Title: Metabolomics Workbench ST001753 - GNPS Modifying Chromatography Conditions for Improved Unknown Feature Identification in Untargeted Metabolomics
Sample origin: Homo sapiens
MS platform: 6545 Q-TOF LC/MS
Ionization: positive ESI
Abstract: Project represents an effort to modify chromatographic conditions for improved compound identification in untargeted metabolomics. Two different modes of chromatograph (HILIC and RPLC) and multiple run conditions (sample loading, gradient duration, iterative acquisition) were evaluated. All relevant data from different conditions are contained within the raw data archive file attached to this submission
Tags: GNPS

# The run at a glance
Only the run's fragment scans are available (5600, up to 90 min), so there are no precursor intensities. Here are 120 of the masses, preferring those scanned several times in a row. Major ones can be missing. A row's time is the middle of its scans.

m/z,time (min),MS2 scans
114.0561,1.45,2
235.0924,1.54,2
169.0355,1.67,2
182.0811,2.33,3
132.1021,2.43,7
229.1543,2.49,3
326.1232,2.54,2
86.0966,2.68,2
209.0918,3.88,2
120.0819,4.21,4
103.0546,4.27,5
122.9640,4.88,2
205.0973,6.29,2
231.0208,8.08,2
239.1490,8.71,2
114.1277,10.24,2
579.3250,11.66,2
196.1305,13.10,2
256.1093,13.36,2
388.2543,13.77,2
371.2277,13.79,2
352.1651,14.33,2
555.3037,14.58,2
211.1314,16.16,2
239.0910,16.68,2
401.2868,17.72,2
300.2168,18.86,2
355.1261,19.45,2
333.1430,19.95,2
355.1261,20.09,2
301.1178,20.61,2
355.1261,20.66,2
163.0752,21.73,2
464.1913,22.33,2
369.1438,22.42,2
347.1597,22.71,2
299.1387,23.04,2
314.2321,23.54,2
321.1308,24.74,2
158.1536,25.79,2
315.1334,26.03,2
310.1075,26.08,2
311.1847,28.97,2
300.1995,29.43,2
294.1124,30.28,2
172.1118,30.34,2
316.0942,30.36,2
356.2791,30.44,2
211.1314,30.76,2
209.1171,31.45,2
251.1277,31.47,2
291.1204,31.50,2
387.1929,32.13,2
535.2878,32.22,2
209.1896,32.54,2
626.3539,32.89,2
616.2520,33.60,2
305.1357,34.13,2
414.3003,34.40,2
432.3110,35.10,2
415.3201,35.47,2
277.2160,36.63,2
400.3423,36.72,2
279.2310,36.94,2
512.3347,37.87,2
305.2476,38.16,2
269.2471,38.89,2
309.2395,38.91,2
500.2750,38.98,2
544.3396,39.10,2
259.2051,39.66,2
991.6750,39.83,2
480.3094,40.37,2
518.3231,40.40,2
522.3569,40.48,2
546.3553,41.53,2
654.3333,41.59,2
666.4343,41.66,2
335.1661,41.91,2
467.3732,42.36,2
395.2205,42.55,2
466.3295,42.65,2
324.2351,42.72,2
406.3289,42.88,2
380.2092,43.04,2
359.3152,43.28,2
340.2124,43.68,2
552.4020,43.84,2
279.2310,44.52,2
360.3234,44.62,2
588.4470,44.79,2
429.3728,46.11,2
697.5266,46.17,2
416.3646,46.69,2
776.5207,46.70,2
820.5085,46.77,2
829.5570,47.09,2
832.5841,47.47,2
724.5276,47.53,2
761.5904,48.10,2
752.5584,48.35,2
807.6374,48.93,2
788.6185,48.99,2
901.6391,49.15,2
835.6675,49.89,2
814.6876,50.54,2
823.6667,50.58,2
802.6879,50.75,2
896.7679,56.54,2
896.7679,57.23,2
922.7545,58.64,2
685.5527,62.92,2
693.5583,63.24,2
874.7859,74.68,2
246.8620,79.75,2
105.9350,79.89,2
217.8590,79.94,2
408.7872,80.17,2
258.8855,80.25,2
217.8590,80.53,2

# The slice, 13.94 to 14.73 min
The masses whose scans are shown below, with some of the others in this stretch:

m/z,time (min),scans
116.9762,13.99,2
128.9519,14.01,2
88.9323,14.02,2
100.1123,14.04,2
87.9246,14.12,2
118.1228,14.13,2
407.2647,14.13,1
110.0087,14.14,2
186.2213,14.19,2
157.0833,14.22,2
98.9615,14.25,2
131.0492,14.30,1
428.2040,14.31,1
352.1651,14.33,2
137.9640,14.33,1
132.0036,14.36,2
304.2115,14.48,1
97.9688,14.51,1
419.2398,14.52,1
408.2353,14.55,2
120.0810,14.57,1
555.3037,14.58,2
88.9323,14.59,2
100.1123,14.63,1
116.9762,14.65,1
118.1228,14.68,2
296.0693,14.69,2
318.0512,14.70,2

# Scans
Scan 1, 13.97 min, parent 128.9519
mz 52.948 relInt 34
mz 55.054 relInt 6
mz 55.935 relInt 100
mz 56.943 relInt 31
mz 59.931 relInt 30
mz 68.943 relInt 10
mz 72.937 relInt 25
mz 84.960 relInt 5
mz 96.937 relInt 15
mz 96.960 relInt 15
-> Likely inorganic or metal-containing ion.

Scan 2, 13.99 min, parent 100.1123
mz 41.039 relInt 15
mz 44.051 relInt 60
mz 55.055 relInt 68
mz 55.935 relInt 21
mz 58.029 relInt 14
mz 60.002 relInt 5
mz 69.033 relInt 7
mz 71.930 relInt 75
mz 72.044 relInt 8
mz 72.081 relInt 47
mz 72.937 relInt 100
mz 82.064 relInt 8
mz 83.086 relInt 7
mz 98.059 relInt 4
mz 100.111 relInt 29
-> Ion C6H14N+, likely [M+H]+ of C6H13N; structure open.

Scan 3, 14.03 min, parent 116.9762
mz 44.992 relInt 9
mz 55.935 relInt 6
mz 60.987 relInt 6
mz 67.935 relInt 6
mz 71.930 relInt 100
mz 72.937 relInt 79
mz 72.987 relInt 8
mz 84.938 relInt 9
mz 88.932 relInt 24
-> Likely inorganic or metal-containing ion.

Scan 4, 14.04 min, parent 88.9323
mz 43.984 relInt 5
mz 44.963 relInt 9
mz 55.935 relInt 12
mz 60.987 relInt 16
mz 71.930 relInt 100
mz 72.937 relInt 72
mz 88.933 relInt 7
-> Likely inorganic or metal-containing ion.

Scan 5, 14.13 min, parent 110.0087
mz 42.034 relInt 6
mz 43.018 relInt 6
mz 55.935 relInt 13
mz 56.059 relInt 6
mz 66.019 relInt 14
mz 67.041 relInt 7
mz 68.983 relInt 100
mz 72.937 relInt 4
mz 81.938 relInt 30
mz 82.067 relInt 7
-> Likely inorganic or metal-containing ion.

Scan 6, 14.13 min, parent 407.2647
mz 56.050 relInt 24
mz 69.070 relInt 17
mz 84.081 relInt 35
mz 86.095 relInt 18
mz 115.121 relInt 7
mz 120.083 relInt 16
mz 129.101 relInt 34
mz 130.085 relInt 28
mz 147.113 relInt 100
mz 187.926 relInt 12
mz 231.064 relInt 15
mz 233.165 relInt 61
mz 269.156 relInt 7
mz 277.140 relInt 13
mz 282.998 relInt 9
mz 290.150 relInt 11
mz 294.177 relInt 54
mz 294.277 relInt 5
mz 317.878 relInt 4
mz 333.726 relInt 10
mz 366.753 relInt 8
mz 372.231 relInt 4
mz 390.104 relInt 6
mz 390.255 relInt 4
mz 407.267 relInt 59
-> Ion C21H35N4O4+, likely [M+H]+ of C21H34N4O4; structure open.
Possible structures for C21H34N4O4 [M+H]+ (probability): isoleucylphenylalanyllysine, CCC(C)C(N)C(=O)NC(Cc1ccccc1)C(=O)NC(CCCCN)C(=O)O: 0.08 | leucylphenylalanyllysine, CC(C)CC(N)C(=O)NC(Cc1ccccc1)C(=O)NC(CCCCN)C(=O)O: 0.06 | none of these: 0.86
Peak assignments: 407.267: C21H35N4O4+ precursor | 290.150: C15H20N3O3+ loss of C6H15NO | 233.165: C14H21N2O+ loss of C7H14N2O3 | 147.113: C6H15N2O2+ | 130.085: C6H12NO2+ | 129.101: C6H13N2O+ | 86.095: C5H12N+ | 84.081: C5H10N+ | 69.070: C5H9+ | 56.050: C3H6N+

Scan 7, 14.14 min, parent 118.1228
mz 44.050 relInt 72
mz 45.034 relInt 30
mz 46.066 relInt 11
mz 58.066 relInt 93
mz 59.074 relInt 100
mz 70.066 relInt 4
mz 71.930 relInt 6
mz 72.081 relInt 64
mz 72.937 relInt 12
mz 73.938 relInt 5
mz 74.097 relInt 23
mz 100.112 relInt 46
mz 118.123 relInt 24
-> [M+H]+ of C6H15NO, probably N,N-Diethylethanolamine, CCN(CC)CCO. Likely class: Organonitrogen compounds.
Possible structures for C6H15NO [M+H]+ (probability): N,N-Diethylethanolamine, CCN(CC)CCO: 0.80 | none of these: 0.20
Peak assignments: 118.123: C6H16NO+ precursor | 100.112: C6H14N+ loss of H2O | 74.097: C4H12N+ loss of C2H4O | 72.081: C4H10N+ loss of C2H6O | 70.066: C4H8N+ | 58.066: C3H8N+ loss of C3H8O | 46.066: C2H8N+ loss of C4H8O | 45.034: C2H5O+ loss of C4H11N | 44.050: C2H6N+ loss of C4H10O

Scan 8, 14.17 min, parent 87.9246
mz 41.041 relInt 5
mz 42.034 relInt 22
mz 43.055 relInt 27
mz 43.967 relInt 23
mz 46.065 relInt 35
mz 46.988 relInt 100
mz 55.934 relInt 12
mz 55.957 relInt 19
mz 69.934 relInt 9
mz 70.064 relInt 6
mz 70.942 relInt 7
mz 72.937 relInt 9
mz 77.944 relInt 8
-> Likely inorganic or metal-containing ion. This scan alone may not settle the call.

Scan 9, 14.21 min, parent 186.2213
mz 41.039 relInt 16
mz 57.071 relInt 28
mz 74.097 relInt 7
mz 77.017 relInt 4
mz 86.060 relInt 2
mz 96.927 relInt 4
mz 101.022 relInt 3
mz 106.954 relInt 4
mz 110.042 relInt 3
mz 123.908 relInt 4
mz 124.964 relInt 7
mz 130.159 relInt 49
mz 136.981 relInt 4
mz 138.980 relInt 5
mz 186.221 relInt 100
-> Tentative composition C12H28N+. This spectrum alone may not be enough to confirm it.
Peak assignments: 186.221: C12H28N+ precursor | 130.159: C8H20N+ loss of C4H8 | 74.097: C4H12N+ loss of C8H16 | 57.071: C4H9+ loss of C8H19N | 41.039: C3H5+

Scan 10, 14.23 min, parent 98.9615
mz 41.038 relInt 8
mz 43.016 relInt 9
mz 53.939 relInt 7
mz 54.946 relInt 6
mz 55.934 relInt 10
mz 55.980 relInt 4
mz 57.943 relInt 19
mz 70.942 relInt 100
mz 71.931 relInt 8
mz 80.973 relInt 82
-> Likely inorganic or metal-containing ion.

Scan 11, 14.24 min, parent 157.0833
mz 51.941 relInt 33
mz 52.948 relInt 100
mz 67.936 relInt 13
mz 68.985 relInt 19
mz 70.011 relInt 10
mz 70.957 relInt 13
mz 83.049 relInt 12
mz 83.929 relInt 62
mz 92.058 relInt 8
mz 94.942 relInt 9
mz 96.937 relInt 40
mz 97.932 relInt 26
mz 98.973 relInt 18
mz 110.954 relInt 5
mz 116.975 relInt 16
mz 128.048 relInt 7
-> Likely inorganic or metal-containing ion.

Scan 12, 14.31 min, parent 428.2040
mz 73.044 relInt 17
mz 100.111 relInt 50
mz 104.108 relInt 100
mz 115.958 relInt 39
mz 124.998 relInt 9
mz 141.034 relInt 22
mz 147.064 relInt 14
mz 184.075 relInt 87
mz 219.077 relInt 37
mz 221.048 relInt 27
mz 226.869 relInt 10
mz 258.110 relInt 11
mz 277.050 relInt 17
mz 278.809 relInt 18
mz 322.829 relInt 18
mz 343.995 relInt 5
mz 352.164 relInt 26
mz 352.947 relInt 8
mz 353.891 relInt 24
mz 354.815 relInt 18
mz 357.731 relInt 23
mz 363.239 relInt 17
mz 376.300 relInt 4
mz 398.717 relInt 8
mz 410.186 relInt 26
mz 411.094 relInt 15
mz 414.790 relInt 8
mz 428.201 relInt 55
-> Tentatively the lipid LPC 9:1;O2 (C17H34NO9P, [M+H]+).
Peak assignments: 428.201: C17H35NO9P+ precursor | 258.110: C8H21NO6P+ loss of C9H14O3 | 219.077: C9H16O4P+ | 184.075: C12H10NO+ | 147.064: C6H11O4+ | 104.108: C5H14NO+ | 100.111: C6H14N+

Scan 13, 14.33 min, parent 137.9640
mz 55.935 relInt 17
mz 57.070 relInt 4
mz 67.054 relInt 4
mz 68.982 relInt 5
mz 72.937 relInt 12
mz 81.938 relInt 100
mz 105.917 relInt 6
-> Likely inorganic or metal-containing ion.

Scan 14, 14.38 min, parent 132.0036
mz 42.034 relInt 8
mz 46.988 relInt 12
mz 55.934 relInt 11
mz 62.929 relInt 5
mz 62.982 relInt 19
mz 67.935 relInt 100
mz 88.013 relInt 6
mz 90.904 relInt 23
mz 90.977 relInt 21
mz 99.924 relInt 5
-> Likely inorganic or metal-containing ion.

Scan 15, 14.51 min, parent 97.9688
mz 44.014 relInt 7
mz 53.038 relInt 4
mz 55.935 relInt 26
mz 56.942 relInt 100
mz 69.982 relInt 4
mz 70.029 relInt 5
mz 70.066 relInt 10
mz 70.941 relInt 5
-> Likely inorganic or metal-containing ion.

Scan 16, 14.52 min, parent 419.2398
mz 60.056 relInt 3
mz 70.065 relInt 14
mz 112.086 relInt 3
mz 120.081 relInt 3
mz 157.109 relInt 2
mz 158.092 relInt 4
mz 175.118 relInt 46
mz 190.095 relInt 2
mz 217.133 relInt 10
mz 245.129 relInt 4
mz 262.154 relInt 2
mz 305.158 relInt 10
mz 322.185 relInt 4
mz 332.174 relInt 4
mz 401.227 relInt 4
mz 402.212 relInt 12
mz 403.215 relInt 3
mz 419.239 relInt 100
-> [M+H]+ of C20H30N6O4; a weak lead is prolylphenylalanylarginine, NC(N)=NCCCC(NC(=O)C(Cc1ccccc1)NC(=O)C1CCCN1)C(=O)O or something close to it.
Possible structures for C20H30N6O4 [M+H]+ (probability): prolylphenylalanylarginine, NC(N)=NCCCC(NC(=O)C(Cc1ccccc1)NC(=O)C1CCCN1)C(=O)O: 0.44 | none of these: 0.56
Peak assignments: 419.239: C20H31N6O4+ precursor | 402.212: C20H28N5O4+ loss of NH3 | 401.227: C20H29N6O3+ loss of H2O | 322.185: C15H24N5O3+ loss of C5H7NO | 305.158: C15H21N4O3+ loss of C5H10N2O | 262.154: C14H20N3O2+ loss of C6H11N3O2 | 245.129: C14H17N2O2+ loss of C6H14N4O2 | 217.133: C13H17N2O+ | 175.118: C6H15N4O2+ | 158.092: C6H12N3O2+ | 157.109: C6H13N4O+ | 120.081: C8H10N+ | 112.086: C5H10N3+ | 70.065: C4H8N+

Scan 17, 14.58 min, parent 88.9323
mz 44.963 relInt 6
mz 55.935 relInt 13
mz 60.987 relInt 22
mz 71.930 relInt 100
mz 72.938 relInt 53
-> Likely inorganic or metal-containing ion.

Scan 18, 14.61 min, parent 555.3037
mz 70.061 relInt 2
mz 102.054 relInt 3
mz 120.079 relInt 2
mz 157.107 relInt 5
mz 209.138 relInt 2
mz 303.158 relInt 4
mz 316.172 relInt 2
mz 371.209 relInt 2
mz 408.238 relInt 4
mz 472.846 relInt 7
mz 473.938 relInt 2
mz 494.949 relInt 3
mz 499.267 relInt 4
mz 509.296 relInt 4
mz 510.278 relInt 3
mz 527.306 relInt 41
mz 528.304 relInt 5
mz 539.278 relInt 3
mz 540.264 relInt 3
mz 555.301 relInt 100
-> Ion C27H39N8O5+, likely [M+H]+ of C27H38N8O5; structure open. Likely class: Carboxylic acids and derivatives.
Possible structures for C27H38N8O5 [M+H]+ (probability): N=C(N)NCCCC1NC(=O)C(Cc2ccccc2)NC(=O)CNC(=O)C2CCCN2C(=O)C2CCCN2C1=O (in silico): 0.07 | N=C(N)NCCCC1NC(=O)C2CCCN2C(=O)C(Cc2ccccc2)NC(=O)CNC(=O)C2CCCN2C1=O (in silico): 0.05 | N=C(N)NCCCC1NC(=O)C2CCCN2C(=O)CNC(=O)C2CCCN2C(=O)C(Cc2ccccc2)NC1=O (in silico): 0.03 | none of these: 0.85
Peak assignments: 555.301: C27H39N8O5+ precursor | 527.306: C26H39N8O4+ loss of CO | 510.278: C26H36N7O4+ loss of CH3NO | 509.296: C26H37N8O3+ loss of CH2O2 | 499.267: C25H35N6O5+ loss of C2H4N2 | 157.107: C6H13N4O+ | 102.054: C4H8NO2+

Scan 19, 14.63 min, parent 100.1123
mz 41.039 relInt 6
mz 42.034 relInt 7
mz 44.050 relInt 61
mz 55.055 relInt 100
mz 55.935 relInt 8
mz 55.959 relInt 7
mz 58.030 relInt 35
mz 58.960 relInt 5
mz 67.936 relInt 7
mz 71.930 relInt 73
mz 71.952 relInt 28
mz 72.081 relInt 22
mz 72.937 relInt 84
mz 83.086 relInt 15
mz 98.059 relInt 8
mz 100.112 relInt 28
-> Ion C6H14N+, likely [M+H]+ of C6H13N; structure open.

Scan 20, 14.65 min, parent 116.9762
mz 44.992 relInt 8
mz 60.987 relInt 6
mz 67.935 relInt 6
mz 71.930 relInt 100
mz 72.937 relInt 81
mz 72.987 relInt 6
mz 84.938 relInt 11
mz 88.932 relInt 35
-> Likely inorganic or metal-containing ion.

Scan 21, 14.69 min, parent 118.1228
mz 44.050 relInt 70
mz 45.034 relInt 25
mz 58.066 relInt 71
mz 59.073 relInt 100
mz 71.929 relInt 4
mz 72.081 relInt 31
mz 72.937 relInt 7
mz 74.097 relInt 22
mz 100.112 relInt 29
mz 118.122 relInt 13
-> [M+H]+ of C6H15NO, probably N,N-Diethylethanolamine, CCN(CC)CCO.
Possible structures for C6H15NO [M+H]+ (probability): N,N-Diethylethanolamine, CCN(CC)CCO: 0.80 | none of these: 0.20
Peak assignments: 118.122: C6H16NO+ precursor | 100.112: C6H14N+ loss of H2O | 74.097: C4H12N+ loss of C2H4O | 72.081: C4H10N+ loss of C2H6O | 58.066: C3H8N+ loss of C3H8O | 45.034: C2H5O+ loss of C4H11N | 44.050: C2H6N+ loss of C4H10O

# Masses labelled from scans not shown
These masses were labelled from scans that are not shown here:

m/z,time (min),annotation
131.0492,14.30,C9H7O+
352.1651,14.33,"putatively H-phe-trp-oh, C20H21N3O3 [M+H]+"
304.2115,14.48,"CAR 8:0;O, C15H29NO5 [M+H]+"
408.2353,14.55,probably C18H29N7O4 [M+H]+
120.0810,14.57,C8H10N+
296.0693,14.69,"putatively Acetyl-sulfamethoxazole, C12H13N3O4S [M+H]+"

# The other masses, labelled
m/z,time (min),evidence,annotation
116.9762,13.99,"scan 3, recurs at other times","probably an inorganic or metal-containing ion (perhaps background, or a peak's tail)"
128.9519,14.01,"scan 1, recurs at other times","probably an inorganic or metal-containing ion (perhaps background, or a peak's tail)"
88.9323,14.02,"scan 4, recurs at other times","probably an inorganic or metal-containing ion (perhaps background, or a peak's tail)"
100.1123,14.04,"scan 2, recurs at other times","probably C6H13N [M+H]+ (perhaps background, or a peak's tail)"
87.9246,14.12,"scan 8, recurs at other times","probably an inorganic or metal-containing ion (perhaps background, or a peak's tail)"
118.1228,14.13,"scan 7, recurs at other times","likely N,N-Diethylethanolamine, C6H15NO [M+H]+, usually a lab contaminant (perhaps background, or a peak's tail)"
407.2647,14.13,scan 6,probably C21H34N4O4 [M+H]+
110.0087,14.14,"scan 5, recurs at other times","probably an inorganic or metal-containing ion (perhaps background, or a peak's tail)"
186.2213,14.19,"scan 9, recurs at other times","tentatively C12H28N+ (perhaps background, or a peak's tail)"
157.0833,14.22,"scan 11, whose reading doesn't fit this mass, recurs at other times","unknown (perhaps background, or a peak's tail)"
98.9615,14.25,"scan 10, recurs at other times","probably an inorganic or metal-containing ion (perhaps background, or a peak's tail)"
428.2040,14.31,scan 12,"tentatively LPC 9:1;O2, C17H34NO9P [M+H]+"
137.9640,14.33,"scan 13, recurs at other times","probably an inorganic or metal-containing ion (perhaps background, or a peak's tail)"
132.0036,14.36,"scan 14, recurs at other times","probably an inorganic or metal-containing ion (perhaps background, or a peak's tail)"
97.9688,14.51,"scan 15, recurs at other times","probably an inorganic or metal-containing ion (perhaps background, or a peak's tail)"
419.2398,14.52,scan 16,"tentatively prolylphenylalanylarginine or an isomer, C20H30N6O4 [M+H]+"
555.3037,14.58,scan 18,probably C27H38N8O5 [M+H]+
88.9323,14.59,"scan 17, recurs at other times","probably an inorganic or metal-containing ion (perhaps background, or a peak's tail)"
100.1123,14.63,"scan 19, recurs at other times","probably C6H13N [M+H]+ (perhaps background, or a peak's tail)"
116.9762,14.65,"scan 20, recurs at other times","probably an inorganic or metal-containing ion (perhaps background, or a peak's tail)"
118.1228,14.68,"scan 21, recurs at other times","likely N,N-Diethylethanolamine, C6H15NO [M+H]+, usually a lab contaminant (perhaps background, or a peak's tail)"
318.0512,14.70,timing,probably [M+Na]+ of the molecule that gives 296.0693 (putatively Acetyl-sulfamethoxazole)

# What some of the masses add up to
- At 14.69 min, 2 masses probably come from one molecule, putatively Acetyl-sulfamethoxazole (C12H13N3O4S): 296.0693 [M+H]+ and 318.0512 [M+Na]+.